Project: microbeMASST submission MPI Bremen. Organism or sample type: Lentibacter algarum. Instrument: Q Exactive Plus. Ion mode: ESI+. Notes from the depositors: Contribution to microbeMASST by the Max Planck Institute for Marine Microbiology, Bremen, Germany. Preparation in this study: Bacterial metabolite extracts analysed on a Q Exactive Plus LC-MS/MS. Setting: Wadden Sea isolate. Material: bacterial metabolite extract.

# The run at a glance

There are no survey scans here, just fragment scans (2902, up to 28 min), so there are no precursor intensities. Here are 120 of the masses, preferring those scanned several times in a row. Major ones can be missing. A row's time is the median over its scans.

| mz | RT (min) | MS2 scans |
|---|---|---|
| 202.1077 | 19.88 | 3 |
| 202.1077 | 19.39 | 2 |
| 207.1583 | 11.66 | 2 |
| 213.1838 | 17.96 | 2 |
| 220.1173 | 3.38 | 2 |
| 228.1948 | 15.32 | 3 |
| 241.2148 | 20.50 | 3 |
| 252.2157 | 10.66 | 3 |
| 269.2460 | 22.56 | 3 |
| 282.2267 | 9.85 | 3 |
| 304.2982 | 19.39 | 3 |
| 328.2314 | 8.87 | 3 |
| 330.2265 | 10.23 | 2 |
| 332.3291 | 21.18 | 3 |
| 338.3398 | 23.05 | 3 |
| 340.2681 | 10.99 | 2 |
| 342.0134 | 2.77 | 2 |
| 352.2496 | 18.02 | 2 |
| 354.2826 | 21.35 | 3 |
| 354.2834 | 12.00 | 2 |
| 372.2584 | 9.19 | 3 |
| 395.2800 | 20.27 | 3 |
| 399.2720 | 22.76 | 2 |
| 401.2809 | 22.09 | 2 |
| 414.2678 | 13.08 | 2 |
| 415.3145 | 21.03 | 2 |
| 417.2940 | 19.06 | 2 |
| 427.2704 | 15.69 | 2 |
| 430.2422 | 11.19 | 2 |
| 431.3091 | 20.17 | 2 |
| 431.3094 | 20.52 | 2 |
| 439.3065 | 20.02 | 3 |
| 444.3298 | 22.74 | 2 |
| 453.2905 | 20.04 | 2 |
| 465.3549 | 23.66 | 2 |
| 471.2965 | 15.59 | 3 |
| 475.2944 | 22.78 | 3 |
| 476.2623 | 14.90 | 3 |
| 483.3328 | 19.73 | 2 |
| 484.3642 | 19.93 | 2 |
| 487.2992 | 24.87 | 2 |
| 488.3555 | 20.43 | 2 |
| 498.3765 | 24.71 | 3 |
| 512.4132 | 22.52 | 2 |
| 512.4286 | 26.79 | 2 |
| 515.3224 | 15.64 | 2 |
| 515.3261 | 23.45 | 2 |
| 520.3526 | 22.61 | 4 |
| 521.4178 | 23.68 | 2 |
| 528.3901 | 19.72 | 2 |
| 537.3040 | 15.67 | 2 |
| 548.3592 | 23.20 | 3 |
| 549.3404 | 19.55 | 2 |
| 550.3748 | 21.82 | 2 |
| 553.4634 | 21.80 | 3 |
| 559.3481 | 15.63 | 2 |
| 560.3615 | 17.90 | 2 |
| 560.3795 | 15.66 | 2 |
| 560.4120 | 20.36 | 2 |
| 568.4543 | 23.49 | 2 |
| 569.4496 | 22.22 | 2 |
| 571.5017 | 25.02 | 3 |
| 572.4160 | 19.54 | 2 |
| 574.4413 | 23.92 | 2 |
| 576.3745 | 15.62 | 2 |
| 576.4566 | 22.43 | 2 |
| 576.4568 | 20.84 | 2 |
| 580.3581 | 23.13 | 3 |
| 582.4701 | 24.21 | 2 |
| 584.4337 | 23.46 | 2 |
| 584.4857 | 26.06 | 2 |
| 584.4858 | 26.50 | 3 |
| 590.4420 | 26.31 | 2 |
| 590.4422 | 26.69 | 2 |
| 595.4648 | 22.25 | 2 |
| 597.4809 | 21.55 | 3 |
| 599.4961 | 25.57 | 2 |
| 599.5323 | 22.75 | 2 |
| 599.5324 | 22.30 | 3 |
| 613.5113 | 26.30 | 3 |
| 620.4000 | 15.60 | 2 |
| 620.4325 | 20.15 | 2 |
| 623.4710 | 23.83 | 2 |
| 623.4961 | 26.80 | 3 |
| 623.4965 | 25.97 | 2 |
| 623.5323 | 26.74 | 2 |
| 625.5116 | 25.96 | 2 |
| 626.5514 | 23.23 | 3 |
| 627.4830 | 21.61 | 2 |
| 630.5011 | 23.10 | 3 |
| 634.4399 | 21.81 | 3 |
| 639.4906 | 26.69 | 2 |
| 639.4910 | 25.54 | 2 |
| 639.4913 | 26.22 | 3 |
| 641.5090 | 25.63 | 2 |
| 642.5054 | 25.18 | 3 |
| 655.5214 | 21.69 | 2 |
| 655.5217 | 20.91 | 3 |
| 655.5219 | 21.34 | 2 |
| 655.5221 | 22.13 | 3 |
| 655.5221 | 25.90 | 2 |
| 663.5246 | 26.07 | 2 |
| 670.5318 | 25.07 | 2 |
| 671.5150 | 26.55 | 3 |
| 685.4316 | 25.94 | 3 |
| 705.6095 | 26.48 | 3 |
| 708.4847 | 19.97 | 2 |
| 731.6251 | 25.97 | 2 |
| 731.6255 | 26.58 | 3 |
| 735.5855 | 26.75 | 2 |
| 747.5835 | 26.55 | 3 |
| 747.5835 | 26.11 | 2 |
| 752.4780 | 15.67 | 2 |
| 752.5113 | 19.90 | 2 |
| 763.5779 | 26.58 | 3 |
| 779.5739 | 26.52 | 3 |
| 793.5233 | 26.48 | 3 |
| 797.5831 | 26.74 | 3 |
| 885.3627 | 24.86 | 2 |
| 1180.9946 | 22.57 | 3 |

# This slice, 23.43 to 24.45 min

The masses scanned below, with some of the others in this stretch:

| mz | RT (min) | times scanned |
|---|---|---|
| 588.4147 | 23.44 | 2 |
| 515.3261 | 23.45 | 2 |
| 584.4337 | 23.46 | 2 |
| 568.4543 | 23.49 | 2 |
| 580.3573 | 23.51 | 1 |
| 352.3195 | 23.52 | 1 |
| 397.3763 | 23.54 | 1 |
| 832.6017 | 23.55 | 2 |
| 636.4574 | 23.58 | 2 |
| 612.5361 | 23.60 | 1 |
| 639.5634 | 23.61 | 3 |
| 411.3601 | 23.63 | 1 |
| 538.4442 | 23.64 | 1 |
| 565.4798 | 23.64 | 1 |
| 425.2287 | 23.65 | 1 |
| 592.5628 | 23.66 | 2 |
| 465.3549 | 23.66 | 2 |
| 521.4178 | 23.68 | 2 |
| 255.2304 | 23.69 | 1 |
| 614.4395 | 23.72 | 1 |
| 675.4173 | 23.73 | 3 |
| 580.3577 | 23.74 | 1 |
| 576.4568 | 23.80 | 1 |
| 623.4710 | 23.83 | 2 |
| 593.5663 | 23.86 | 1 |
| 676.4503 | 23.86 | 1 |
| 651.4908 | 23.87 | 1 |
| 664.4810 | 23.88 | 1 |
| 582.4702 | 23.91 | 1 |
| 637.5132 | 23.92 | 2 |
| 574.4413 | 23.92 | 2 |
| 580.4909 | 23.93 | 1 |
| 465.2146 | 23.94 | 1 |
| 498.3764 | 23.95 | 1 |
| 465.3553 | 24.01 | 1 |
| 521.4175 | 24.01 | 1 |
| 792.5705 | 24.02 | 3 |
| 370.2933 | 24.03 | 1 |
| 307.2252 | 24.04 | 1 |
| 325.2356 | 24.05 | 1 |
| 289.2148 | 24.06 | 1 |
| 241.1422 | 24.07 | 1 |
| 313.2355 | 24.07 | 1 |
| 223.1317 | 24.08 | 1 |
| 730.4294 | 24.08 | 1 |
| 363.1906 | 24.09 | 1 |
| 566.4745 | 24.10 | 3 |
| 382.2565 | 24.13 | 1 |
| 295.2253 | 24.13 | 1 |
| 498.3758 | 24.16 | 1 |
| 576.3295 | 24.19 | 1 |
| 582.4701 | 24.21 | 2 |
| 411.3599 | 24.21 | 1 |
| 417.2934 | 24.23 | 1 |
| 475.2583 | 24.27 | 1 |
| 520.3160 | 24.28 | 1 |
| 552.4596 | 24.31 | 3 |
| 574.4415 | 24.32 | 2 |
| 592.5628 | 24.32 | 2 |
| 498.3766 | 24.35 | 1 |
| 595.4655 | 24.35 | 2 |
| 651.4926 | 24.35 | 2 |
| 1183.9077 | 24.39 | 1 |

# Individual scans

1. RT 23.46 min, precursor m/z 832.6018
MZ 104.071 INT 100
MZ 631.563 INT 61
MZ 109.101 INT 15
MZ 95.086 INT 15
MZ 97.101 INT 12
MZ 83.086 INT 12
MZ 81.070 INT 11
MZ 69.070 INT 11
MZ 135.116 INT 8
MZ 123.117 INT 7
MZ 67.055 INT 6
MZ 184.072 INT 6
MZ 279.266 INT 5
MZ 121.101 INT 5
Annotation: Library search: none. No confident formula. Low-mass fragments fit 135.116 C10H15+, 123.117 C9H15+, 109.101 C8H13+, 104.071 C4H10NO2+, 97.101 C7H13+, 95.086 C7H11+, 83.086 C6H11+, 81.070 C6H9+, 69.070 C5H9+, 67.055 C5H7+.

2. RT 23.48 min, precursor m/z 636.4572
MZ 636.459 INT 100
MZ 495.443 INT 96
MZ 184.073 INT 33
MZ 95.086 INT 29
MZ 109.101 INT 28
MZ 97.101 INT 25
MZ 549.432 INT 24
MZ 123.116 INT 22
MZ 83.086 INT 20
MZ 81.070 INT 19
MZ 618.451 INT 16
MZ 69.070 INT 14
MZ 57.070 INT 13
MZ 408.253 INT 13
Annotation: Ion formula C33H67NO8P+; adduct and structure open. Likely class: Glycerophospholipids.
Peak formulas, by exact mass:
m/z 57.070 C4H9+
m/z 69.070 C5H9+
m/z 81.070 C6H9+
m/z 83.086 C6H11+
m/z 95.086 C7H11+
m/z 97.101 C7H13+
m/z 109.101 C8H13+
m/z 123.116 C9H15+
m/z 184.073 C5H15NO4P+
m/z 618.451 C33H65NO7P+ (H2O lost)
m/z 636.459 C33H67NO8P+ (precursor)

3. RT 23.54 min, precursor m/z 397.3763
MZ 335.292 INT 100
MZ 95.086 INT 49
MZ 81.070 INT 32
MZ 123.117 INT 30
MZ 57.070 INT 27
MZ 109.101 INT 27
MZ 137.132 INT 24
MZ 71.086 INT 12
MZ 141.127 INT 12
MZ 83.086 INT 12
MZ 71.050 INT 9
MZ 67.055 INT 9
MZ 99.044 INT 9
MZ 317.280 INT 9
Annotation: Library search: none. No confident formula. Low-mass fragments fit 137.132 C10H17+, 123.117 C9H15+, 109.101 C8H13+, 99.044 C5H7O2+, 95.086 C7H11+, 83.086 C6H11+, 81.070 C6H9+, 71.086 C5H11+, 71.050 C4H7O+, 67.055 C5H7+, 57.070 C4H9+.

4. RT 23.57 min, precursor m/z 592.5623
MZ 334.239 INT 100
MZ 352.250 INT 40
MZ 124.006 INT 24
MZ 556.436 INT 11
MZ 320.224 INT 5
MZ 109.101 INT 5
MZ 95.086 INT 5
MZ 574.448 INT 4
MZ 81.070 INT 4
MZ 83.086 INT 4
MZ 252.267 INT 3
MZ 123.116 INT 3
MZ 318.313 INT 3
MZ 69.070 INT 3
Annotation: Ion formula probably C38H74NO3+. Some main peaks are unassigned, so the spectrum may be mixed.

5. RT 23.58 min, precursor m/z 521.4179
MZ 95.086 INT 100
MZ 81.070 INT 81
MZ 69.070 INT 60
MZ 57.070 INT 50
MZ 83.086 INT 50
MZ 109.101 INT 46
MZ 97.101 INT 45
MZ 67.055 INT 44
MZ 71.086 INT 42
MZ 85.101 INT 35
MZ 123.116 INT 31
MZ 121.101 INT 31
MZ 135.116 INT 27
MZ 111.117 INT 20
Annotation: Ion formula probably C32H57O5+.
Peak formulas, by exact mass:
m/z 57.070 C4H9+
m/z 67.055 C5H7+
m/z 69.070 C5H9+
m/z 71.086 C5H11+
m/z 81.070 C6H9+
m/z 83.086 C6H11+
m/z 85.101 C6H13+
m/z 95.086 C7H11+
m/z 97.101 C7H13+
m/z 109.101 C8H13+
m/z 111.117 C8H15+
m/z 121.101 C9H13+
m/z 123.116 C9H15+
m/z 135.116 C10H15+

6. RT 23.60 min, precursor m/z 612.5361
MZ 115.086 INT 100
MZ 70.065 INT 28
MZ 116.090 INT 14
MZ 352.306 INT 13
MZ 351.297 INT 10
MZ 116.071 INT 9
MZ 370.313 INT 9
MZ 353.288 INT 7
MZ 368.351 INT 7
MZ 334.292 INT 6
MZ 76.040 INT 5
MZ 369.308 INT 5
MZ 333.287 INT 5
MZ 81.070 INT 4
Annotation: Tentatively (3-(tetradecanoyloxy)hexadecanoyl)lysine, CCCCCCCCCCCCCC(=O)OC(CCCCCCCCCCCCC)CC(=O)NC(CCCCN)C(=O)O or a related isomer (C36H70N2O5, [M+H]+). What was isolated is the M+1 isotope of that ion.

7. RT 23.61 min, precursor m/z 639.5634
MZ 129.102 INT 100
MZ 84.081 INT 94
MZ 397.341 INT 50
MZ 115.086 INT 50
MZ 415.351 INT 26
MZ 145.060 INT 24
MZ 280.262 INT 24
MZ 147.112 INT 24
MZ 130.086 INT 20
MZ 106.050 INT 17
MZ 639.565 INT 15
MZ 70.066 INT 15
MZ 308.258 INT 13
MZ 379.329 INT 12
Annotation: Tentatively 5-amino-2-(9-tridecanoyloxyicosanoylamino)pentanoic acid, CCCCCCCCCCCCC(=O)OC(CCCCCCCCCCC)CCCCCCCC(=O)NC(CCCN)C(=O)O or a related isomer (C38H74N2O5, [M+H]+).
Peak formulas, by exact mass:
m/z 70.066 C4H8N+
m/z 84.081 C5H10N+
m/z 106.050 C3H8NO3+
m/z 115.086 C5H11N2O+
m/z 129.102 C6H13N2O+
m/z 130.086 C6H12NO2+
m/z 145.060 C5H9N2O3+
m/z 147.112 C6H15N2O2+
m/z 280.262 C18H34NO+
m/z 308.258 C19H34NO2+
m/z 397.341 C23H45N2O3+
m/z 415.351 C23H47N2O4+
m/z 639.565 C38H75N2O5+ (precursor)

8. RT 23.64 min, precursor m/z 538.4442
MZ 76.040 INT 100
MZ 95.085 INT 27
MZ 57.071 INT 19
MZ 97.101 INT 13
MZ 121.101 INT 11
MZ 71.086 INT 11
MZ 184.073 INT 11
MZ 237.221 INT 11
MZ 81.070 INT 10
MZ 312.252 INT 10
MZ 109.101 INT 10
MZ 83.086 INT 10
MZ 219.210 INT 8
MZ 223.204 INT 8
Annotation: Tentatively 2-[8-[(Z)-tetradec-9-enoyl]oxyhexadecanoylamino]acetic acid, CCCCC=CCCCCCCCC(=O)OC(CCCCCCCC)CCCCCCC(=O)NCC(=O)O or a related isomer (C32H59NO5, [M+H]+).
Peak formulas, by exact mass:
m/z 57.071 C4H9+
m/z 71.086 C5H11+
m/z 76.040 C2H6NO2+
m/z 81.070 C6H9+
m/z 83.086 C6H11+
m/z 95.085 C7H11+
m/z 97.101 C7H13+
m/z 109.101 C8H13+
m/z 121.101 C9H13+
m/z 219.210 C16H27+
m/z 237.221 C16H29O+
m/z 312.252 C18H34NO3+
Possible structures for C32H59NO5 [M+H]+ (probability):
2-[8-[(Z)-tetradec-9-enoyl]oxyhexadecanoylamino]acetic acid, CCCCC=CCCCCCCCC(=O)OC(CCCCCCCC)CCCCCCC(=O)NCC(=O)O: 0.18
2-[8-[(Z)-hexadec-9-enoyl]oxytetradecanoylamino]acetic acid, CCCCCCC=CCCCCCCCC(=O)OC(CCCCCC)CCCCCCC(=O)NCC(=O)O: 0.06
CCCCC=CCCCCCCCC(=O)OC(CCCCCCC)CCCCCCCC(=O)NCC(=O)O (in silico): 0.04
none of these: 0.72

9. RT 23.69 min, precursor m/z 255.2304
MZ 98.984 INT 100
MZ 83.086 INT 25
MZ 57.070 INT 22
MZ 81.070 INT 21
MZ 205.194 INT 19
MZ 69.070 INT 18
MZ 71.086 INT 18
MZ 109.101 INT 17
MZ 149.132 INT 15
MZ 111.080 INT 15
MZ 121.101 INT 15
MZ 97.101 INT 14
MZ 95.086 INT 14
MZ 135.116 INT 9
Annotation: Ion formula C16H31O2+; adduct and structure open.
Peak formulas, by exact mass:
m/z 57.070 C4H9+
m/z 69.070 C5H9+
m/z 71.086 C5H11+
m/z 81.070 C6H9+
m/z 83.086 C6H11+
m/z 95.086 C7H11+
m/z 97.101 C7H13+
m/z 109.101 C8H13+
m/z 111.080 C7H11O+
m/z 121.101 C9H13+
m/z 135.116 C10H15+
m/z 205.194 C15H25+

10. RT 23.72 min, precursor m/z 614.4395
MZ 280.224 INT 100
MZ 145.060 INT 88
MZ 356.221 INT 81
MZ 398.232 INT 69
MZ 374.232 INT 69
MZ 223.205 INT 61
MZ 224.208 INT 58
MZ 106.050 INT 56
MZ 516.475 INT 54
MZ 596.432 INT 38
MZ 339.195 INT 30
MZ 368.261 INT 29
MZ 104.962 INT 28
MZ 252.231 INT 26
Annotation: Ion C32H65NNaO6S+, likely [M+Na]+ of C32H65NO6S; structure open. Likely class: Fatty Acyls. Another ion of the same compound would help confirm this.
Peak formulas, by exact mass:
m/z 104.962 H2NaO3S+
m/z 106.050 C3H8NO3+
m/z 223.205 C15H27O+
m/z 252.231 C16H30NO+
m/z 280.224 C15H31NNaO2+
m/z 339.195 C17H32NaO3S+
m/z 356.221 C17H35NNaO3S+
m/z 374.232 C17H37NNaO4S+
m/z 398.232 C19H37NNaO4S+
m/z 516.475 C32H63NNaO2+ (H2O4S lost)
m/z 596.432 C32H63NNaO5S+ (H2O lost)

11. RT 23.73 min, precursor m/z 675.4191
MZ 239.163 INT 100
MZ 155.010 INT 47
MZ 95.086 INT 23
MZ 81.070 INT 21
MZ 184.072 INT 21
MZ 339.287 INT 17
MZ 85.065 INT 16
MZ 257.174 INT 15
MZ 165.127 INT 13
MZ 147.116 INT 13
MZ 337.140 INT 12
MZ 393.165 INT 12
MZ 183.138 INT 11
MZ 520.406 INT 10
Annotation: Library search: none. Formula candidates: C40H60NaO7+ 0.12. Low-mass fragments fit 147.116 C11H15+, 95.086 C7H11+, 85.065 C5H9O+, 81.070 C6H9+.

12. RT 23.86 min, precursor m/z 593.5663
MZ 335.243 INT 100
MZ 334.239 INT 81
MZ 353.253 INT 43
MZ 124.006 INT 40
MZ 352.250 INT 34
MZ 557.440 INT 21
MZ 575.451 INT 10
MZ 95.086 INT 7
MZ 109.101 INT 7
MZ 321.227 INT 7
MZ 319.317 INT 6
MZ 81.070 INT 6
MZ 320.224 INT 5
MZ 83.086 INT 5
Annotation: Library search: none. No confident formula. Low-mass fragments fit 109.101 C8H13+, 95.086 C7H11+, 81.070 C6H9+.

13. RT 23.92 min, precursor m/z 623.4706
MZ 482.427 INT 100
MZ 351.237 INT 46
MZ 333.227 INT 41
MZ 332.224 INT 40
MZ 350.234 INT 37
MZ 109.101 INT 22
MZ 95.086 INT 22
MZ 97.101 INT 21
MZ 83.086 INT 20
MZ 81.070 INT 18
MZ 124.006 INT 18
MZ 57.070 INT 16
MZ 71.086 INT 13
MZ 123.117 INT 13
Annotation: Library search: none. No confident formula. Low-mass fragments fit 123.117 C9H15+, 109.101 C8H13+, 97.101 C7H13+, 95.086 C7H11+, 83.086 C6H11+, 81.070 C6H9+, 71.086 C5H11+, 57.070 C4H9+.

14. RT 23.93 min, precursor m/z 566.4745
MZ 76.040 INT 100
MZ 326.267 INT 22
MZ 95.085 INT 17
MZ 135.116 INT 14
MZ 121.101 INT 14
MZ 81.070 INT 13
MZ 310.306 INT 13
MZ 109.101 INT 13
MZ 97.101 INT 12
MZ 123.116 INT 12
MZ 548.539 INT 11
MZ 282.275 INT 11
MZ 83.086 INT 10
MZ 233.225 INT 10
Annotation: Ion C34H64NO5+, likely [M+H]+ of C34H63NO5; structure open.
Peak formulas, by exact mass:
m/z 76.040 C2H6NO2+
m/z 81.070 C6H9+
m/z 83.086 C6H11+
m/z 95.085 C7H11+
m/z 97.101 C7H13+
m/z 109.101 C8H13+
m/z 121.101 C9H13+
m/z 123.116 C9H15+
m/z 135.116 C10H15+
m/z 326.267 C19H36NO3+
Possible structures for C34H63NO5 [M+H]+ (probability):
CC(C)CCCCCCCC=CCCC(=O)OC(CCCCCCCCCCCC(C)C)CC(=O)NCC(=O)O: 0.21
CCCCCC=CCCCCCCCC(=O)OC(CCCCCCCC)CCCCCCCC(=O)NCC(=O)O: 0.07
2-[8-[(Z)-hexadec-9-enoyl]oxyhexadecanoylamino]acetic acid, CCCCCCC=CCCCCCCCC(=O)OC(CCCCCCCC)CCCCCCC(=O)NCC(=O)O: 0.03
none of these: 0.69

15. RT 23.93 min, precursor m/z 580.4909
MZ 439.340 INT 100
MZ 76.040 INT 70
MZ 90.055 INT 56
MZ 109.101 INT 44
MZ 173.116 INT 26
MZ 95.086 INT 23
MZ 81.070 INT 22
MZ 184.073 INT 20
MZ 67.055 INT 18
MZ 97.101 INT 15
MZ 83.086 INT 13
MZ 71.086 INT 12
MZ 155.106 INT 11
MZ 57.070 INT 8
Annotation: Tentatively 2-[9-[(Z)-hexadec-9-enoyl]oxyheptadecanoylamino]acetic acid, CCCCCCC=CCCCCCCCC(=O)OC(CCCCCCCC)CCCCCCCC(=O)NCC(=O)O or a related isomer (C35H65NO5, [M+H]+). Likely class: Carboxylic acids and derivatives.
Peak formulas, by exact mass:
m/z 57.070 C4H9+
m/z 67.055 C5H7+
m/z 71.086 C5H11+
m/z 76.040 C2H6NO2+
m/z 81.070 C6H9+
m/z 83.086 C6H11+
m/z 90.055 C3H8NO2+
m/z 95.086 C7H11+
m/z 97.101 C7H13+
m/z 109.101 C8H13+
m/z 155.106 C9H15O2+
m/z 439.340 C26H47O5+
Possible structures for C35H65NO5 [M+H]+ (probability):
2-[9-[(Z)-hexadec-9-enoyl]oxyheptadecanoylamino]acetic acid, CCCCCCC=CCCCCCCCC(=O)OC(CCCCCCCC)CCCCCCCC(=O)NCC(=O)O: 0.11
2-[8-[(Z)-heptadec-9-enoyl]oxyhexadecanoylamino]acetic acid, CCCCCCCC=CCCCCCCCC(=O)OC(CCCCCCCC)CCCCCCC(=O)NCC(=O)O: 0.07
none of these: 0.82

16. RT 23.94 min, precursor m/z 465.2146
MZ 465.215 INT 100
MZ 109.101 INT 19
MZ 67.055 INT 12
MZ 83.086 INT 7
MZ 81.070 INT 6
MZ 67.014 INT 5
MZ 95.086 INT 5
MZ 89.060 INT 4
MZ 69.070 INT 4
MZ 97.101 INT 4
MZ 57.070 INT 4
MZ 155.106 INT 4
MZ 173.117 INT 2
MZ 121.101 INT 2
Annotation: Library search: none. Formula candidates: C30H29N2O3+ 0.49. Low-mass fragments fit 121.101 C9H13+, 109.101 C8H13+, 97.101 C7H13+, 95.086 C7H11+, 89.060 C4H9O2+, 83.086 C6H11+, 81.070 C6H9+, 69.070 C5H9+, 67.055 C5H7+, 57.070 C4H9+. Often a marker: 89.060 (polyethylene glycol unit); isomers are possible.

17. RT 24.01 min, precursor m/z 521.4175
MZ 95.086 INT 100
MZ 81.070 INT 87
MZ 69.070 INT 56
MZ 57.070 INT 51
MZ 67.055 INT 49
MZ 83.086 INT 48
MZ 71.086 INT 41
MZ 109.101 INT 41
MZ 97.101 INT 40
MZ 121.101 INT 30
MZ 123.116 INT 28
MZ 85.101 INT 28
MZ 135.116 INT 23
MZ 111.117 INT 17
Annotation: Ion formula probably C32H57O5+.
Peak formulas, by exact mass:
m/z 57.070 C4H9+
m/z 67.055 C5H7+
m/z 69.070 C5H9+
m/z 71.086 C5H11+
m/z 81.070 C6H9+
m/z 83.086 C6H11+
m/z 85.101 C6H13+
m/z 95.086 C7H11+
m/z 97.101 C7H13+
m/z 109.101 C8H13+
m/z 111.117 C8H15+
m/z 121.101 C9H13+
m/z 123.116 C9H15+
m/z 135.116 C10H15+

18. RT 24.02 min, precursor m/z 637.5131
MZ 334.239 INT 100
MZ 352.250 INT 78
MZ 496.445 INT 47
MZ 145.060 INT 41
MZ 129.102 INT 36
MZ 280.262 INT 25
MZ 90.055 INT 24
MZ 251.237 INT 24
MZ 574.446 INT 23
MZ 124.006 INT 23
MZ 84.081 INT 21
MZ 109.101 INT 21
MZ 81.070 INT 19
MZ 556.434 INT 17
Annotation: Ion formula probably C37H69N2O6+. A better scan would help confirm this.
Peak formulas, by exact mass:
m/z 81.070 C6H9+
m/z 84.081 C5H10N+
m/z 90.055 C3H8NO2+
m/z 109.101 C8H13+
m/z 129.102 C6H13N2O+
m/z 145.060 C5H9N2O3+
m/z 251.237 C17H31O+
m/z 280.262 C18H34NO+
m/z 334.239 C23H30N2+•
m/z 556.434 C35H58NO4+
m/z 574.446 C35H60NO5+

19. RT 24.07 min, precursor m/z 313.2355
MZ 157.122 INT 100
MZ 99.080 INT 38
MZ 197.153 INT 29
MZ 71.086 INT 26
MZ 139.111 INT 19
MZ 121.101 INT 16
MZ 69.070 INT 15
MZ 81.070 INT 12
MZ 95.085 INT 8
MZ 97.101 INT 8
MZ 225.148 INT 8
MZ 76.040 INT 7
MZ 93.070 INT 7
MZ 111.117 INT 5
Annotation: Ion formula C18H33O4+; adduct and structure open.
Peak formulas, by exact mass:
m/z 69.070 C5H9+
m/z 71.086 C5H11+
m/z 81.070 C6H9+
m/z 93.070 C7H9+
m/z 95.085 C7H11+
m/z 97.101 C7H13+
m/z 99.080 C6H11O+
m/z 111.117 C8H15+
m/z 121.101 C9H13+
m/z 139.111 C9H15O+
m/z 157.122 C9H17O2+
m/z 197.153 C12H21O2+
m/z 225.148 C13H21O3+ (C5H12O lost)

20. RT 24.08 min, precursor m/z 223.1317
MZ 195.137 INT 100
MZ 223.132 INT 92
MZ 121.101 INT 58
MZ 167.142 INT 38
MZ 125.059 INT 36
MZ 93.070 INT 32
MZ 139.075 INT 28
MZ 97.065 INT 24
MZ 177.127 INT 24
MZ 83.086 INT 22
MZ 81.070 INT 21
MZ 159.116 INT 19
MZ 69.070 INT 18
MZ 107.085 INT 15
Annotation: Ion formula C13H19O3+; adduct and structure open.
Peak formulas, by exact mass:
m/z 69.070 C5H9+
m/z 81.070 C6H9+
m/z 83.086 C6H11+
m/z 93.070 C7H9+
m/z 97.065 C6H9O+
m/z 107.085 C8H11+
m/z 121.101 C9H13+
m/z 125.059 C7H9O2+ (C6H10O lost)
m/z 139.075 C8H11O2+ (C5H8O lost)
m/z 159.116 C12H15+ (CH2O2 + H2O lost)
m/z 167.142 C11H19O+ (C2O2 lost)
m/z 177.127 C12H17O+ (CH2O2 lost)
m/z 195.137 C12H19O2+ (CO lost)
m/z 223.132 C13H19O3+ (precursor)

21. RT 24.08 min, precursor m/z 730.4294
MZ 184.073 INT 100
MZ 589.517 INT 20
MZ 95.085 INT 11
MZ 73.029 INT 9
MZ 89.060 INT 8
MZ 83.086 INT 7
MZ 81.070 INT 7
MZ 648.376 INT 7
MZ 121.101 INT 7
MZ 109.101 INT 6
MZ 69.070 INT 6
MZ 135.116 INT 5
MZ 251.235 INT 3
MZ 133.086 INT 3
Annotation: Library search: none. No confident formula. Low-mass fragments fit 121.101 C9H13+, 109.101 C8H13+, 95.085 C7H11+, 89.060 C4H9O2+, 83.086 C6H11+, 81.070 C6H9+, 73.029 C3H5O2+, 69.070 C5H9+.

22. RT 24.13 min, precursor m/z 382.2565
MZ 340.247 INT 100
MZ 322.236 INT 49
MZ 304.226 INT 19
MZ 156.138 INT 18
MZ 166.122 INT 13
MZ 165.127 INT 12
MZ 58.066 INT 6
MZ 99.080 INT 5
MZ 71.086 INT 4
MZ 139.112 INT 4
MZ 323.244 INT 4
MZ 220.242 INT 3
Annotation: Ion formula C21H36NO5+; adduct and structure open.
Peak formulas, by exact mass:
m/z 58.066 C3H8N+
m/z 71.086 C5H11+
m/z 99.080 C6H11O+
m/z 156.138 C9H18NO+
m/z 165.127 C11H17O+
m/z 166.122 C10H16NO+
m/z 304.226 C19H30NO2+ (C2H6O3 lost)
m/z 322.236 C19H32NO3+ (C2H4O2 lost)
m/z 340.247 C19H34NO4+ (C2H2O lost)

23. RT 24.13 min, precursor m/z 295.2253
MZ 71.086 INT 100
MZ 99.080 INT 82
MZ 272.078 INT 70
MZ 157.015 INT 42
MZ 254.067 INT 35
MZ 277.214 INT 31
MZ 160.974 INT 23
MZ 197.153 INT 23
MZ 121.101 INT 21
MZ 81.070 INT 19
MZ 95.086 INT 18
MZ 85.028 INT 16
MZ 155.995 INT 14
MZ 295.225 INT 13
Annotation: Ion formula C18H31O3+; adduct and structure open.
Peak formulas, by exact mass:
m/z 71.086 C5H11+
m/z 81.070 C6H9+
m/z 85.028 C4H5O2+
m/z 95.086 C7H11+
m/z 99.080 C6H11O+
m/z 121.101 C9H13+
m/z 197.153 C12H21O2+ (C6H10O lost)
m/z 295.225 C18H31O3+ (precursor)

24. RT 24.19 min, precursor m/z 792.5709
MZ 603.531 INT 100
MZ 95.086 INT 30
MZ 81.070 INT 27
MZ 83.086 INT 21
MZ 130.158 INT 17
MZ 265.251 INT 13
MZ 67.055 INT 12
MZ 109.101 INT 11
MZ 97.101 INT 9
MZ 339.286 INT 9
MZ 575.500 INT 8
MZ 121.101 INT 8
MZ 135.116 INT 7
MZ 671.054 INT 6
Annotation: Ion formula C42H83NO10P+; adduct and structure open.
Peak formulas, by exact mass:
m/z 67.055 C5H7+
m/z 81.070 C6H9+
m/z 83.086 C6H11+
m/z 95.086 C7H11+
m/z 97.101 C7H13+
m/z 109.101 C8H13+
m/z 121.101 C9H13+
m/z 135.116 C10H15+
m/z 265.251 C18H33O+

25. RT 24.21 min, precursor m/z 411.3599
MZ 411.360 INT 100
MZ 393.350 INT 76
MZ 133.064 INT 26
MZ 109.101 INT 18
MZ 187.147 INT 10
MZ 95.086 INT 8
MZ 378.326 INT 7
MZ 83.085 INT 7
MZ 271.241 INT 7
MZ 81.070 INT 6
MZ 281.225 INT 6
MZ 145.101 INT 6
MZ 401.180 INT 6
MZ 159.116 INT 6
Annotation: Ion formula C29H47O+; adduct and structure open.
Peak formulas, by exact mass:
m/z 81.070 C6H9+
m/z 83.085 C6H11+
m/z 95.086 C7H11+
m/z 109.101 C8H13+
m/z 133.064 C9H9O+
m/z 145.101 C11H13+
m/z 159.116 C12H15+
m/z 187.147 C14H19+
m/z 271.241 C20H31+
m/z 393.350 C29H45+ (H2O lost)
m/z 411.360 C29H47O+ (precursor)

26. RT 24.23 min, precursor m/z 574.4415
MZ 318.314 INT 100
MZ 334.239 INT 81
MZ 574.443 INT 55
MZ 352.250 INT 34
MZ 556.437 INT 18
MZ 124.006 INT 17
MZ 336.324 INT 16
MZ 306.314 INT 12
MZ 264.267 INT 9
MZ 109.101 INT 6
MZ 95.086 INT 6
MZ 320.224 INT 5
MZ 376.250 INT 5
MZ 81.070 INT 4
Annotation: Ion formula C33H61NNaO5+; adduct and structure open. Another ion of the same compound would help confirm this.

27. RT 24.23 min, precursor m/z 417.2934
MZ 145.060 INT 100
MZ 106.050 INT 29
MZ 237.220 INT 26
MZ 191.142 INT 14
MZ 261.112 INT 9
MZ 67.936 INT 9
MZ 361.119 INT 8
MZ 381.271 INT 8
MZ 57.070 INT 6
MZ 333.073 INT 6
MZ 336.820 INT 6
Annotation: Ion formula probably C21H41N2O6+.
Peak formulas, by exact mass:
m/z 57.070 C4H9+
m/z 106.050 C3H8NO3+
m/z 145.060 C5H9N2O3+
m/z 191.142 C13H19O+
m/z 237.220 C16H29O+
Possible structures for C21H40N2O6 [M+H]+ (probability):
CCCCCCCCCCCCCC(O)CC(=O)NCC(=O)NC(CO)C(=O)O (in silico): 0.14
none of these: 0.86

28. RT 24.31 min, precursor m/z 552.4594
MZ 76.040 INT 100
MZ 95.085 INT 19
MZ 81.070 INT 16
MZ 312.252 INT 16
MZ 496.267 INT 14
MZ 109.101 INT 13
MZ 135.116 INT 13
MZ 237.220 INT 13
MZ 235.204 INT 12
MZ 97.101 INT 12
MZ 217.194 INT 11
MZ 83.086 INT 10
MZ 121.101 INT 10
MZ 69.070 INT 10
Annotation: Ion C33H62NO5+, likely [M+H]+ of C33H61NO5; structure open.
Peak formulas, by exact mass:
m/z 69.070 C5H9+
m/z 76.040 C2H6NO2+
m/z 81.070 C6H9+
m/z 83.086 C6H11+
m/z 95.085 C7H11+
m/z 97.101 C7H13+
m/z 109.101 C8H13+
m/z 121.101 C9H13+
m/z 135.116 C10H15+
m/z 217.194 C16H25+
m/z 237.220 C16H29O+
m/z 312.252 C18H34NO3+
Possible structures for C33H61NO5 [M+H]+ (probability):
CC(C)CCCCCCCC=CCCC(=O)OC(CCCCCCCCCCC(C)C)CC(=O)NCC(=O)O: 0.18
2-[8-[(Z)-pentadec-9-enoyl]oxyhexadecanoylamino]acetic acid, CCCCCC=CCCCCCCCC(=O)OC(CCCCCCCC)CCCCCCC(=O)NCC(=O)O: 0.06
2-[8-[(Z)-hexadec-9-enoyl]oxypentadecanoylamino]acetic acid, CCCCCCC=CCCCCCCCC(=O)OC(CCCCCCC)CCCCCCC(=O)NCC(=O)O: 0.03
none of these: 0.73

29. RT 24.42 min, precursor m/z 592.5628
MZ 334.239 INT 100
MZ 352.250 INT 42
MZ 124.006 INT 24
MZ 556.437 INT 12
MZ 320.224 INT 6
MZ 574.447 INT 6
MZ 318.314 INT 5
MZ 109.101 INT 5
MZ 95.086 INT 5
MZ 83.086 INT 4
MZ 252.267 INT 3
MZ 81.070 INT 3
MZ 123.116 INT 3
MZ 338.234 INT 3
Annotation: Ion formula probably C38H74NO3+. Some main peaks are unassigned, so the spectrum may be mixed.

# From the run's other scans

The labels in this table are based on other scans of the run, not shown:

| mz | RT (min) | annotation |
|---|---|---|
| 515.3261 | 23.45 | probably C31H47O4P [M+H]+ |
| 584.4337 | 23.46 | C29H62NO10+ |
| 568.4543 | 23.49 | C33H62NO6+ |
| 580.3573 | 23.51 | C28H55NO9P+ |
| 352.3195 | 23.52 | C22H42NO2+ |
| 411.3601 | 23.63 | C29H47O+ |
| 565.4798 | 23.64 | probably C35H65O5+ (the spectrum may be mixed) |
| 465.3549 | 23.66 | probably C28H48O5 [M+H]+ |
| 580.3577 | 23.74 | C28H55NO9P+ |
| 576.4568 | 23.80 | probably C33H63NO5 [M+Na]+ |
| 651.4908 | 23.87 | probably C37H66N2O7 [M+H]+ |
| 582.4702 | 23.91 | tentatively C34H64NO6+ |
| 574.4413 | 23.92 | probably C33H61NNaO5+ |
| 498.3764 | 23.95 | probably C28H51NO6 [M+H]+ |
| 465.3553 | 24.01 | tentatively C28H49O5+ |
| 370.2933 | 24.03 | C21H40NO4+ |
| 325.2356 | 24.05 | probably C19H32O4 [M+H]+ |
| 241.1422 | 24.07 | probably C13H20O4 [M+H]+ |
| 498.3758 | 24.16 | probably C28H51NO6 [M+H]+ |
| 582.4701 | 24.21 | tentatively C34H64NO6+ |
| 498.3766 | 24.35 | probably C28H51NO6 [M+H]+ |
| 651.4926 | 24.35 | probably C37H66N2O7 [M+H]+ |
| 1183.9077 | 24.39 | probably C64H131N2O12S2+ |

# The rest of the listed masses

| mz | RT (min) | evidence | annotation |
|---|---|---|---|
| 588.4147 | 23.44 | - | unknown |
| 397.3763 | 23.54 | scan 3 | unknown |
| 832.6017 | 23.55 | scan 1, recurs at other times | unknown (perhaps background, or a peak's tail) |
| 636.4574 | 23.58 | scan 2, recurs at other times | C33H67NO8P+ (perhaps background, or a peak's tail) |
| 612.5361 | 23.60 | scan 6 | perhaps an isotope peak of C36H71N2O5+ |
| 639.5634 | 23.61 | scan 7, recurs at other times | tentatively 5-amino-2-(9-tridecanoyloxyicosanoylamino)pentanoic acid or an isomer, C38H74N2O5 [M+H]+ (perhaps background, or a peak's tail) |
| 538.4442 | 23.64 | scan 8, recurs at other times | tentatively 2-[8-[(Z)-tetradec-9-enoyl]oxyhexadecanoylamino]acetic acid or an isomer, C32H59NO5 [M+H]+ (perhaps background, or a peak's tail) |
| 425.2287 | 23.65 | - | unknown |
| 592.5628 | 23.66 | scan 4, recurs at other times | tentatively C38H74NO3+ (the spectrum may be mixed) (perhaps background, or a peak's tail) |
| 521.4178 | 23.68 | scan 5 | tentatively C32H57O5+ |
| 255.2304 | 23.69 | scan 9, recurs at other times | C16H31O2+ (perhaps background, or a peak's tail) |
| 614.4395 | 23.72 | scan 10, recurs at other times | probably C32H65NO6S [M+Na]+ (perhaps background, or a peak's tail) |
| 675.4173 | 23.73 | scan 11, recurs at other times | unknown (perhaps background, or a peak's tail) |
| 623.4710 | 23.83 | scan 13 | unknown |
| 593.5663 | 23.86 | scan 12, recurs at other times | unknown (perhaps background, or a peak's tail) |
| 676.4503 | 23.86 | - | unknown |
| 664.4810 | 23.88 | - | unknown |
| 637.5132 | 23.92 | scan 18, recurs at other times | tentatively C37H69N2O6+ (perhaps background, or a peak's tail) |
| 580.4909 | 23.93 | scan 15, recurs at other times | tentatively 2-[9-[(Z)-hexadec-9-enoyl]oxyheptadecanoylamino]acetic acid or an isomer, C35H65NO5 [M+H]+ (perhaps background, or a peak's tail) |
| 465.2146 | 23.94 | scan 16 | unknown |
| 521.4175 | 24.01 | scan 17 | tentatively C32H57O5+ |
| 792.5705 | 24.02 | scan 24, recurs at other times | C42H83NO10P+ (perhaps background, or a peak's tail) |
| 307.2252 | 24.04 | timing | probably [M+H-H2O]+ of the molecule that gives 325.2356 (C19H32O4) |
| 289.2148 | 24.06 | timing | probably [M+H-2H2O]+ of the molecule that gives 325.2356 (C19H32O4) |
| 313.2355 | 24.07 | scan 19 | C18H33O4+ |
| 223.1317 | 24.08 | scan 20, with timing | probably [M+H-H2O]+ of the molecule that gives 241.1422 (C13H20O4) |
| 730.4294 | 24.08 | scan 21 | unknown |
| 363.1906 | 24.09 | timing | probably [M+K]+ of the molecule that gives 325.2356 (C19H32O4) |
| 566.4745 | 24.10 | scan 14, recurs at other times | probably C34H63NO5 [M+H]+ (perhaps background, or a peak's tail) |
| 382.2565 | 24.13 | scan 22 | C21H36NO5+ |
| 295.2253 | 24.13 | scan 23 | C18H31O3+ |
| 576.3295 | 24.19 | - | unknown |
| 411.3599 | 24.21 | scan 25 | C29H47O+ |
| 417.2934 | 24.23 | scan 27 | tentatively C21H41N2O6+ |
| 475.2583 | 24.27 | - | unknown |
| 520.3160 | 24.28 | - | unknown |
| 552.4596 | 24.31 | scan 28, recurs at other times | probably C33H61NO5 [M+H]+ (perhaps background, or a peak's tail) |
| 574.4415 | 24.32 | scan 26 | probably C33H61NNaO5+ |
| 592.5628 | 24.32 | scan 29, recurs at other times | tentatively C38H74NO3+ (the spectrum may be mixed) (perhaps background, or a peak's tail) |
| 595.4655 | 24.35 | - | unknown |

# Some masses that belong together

- At 24.05 min, 4 masses probably come from one molecule, C19H32O4: 325.2356 [M+H]+, 363.1906 [M+K]+, 307.2252 [M+H-H2O]+ and 289.2148 [M+H-2H2O]+.
- At 24.07 min, 2 masses probably come from one molecule, C13H20O4: 241.1422 [M+H]+ and 223.1317 [M+H-H2O]+.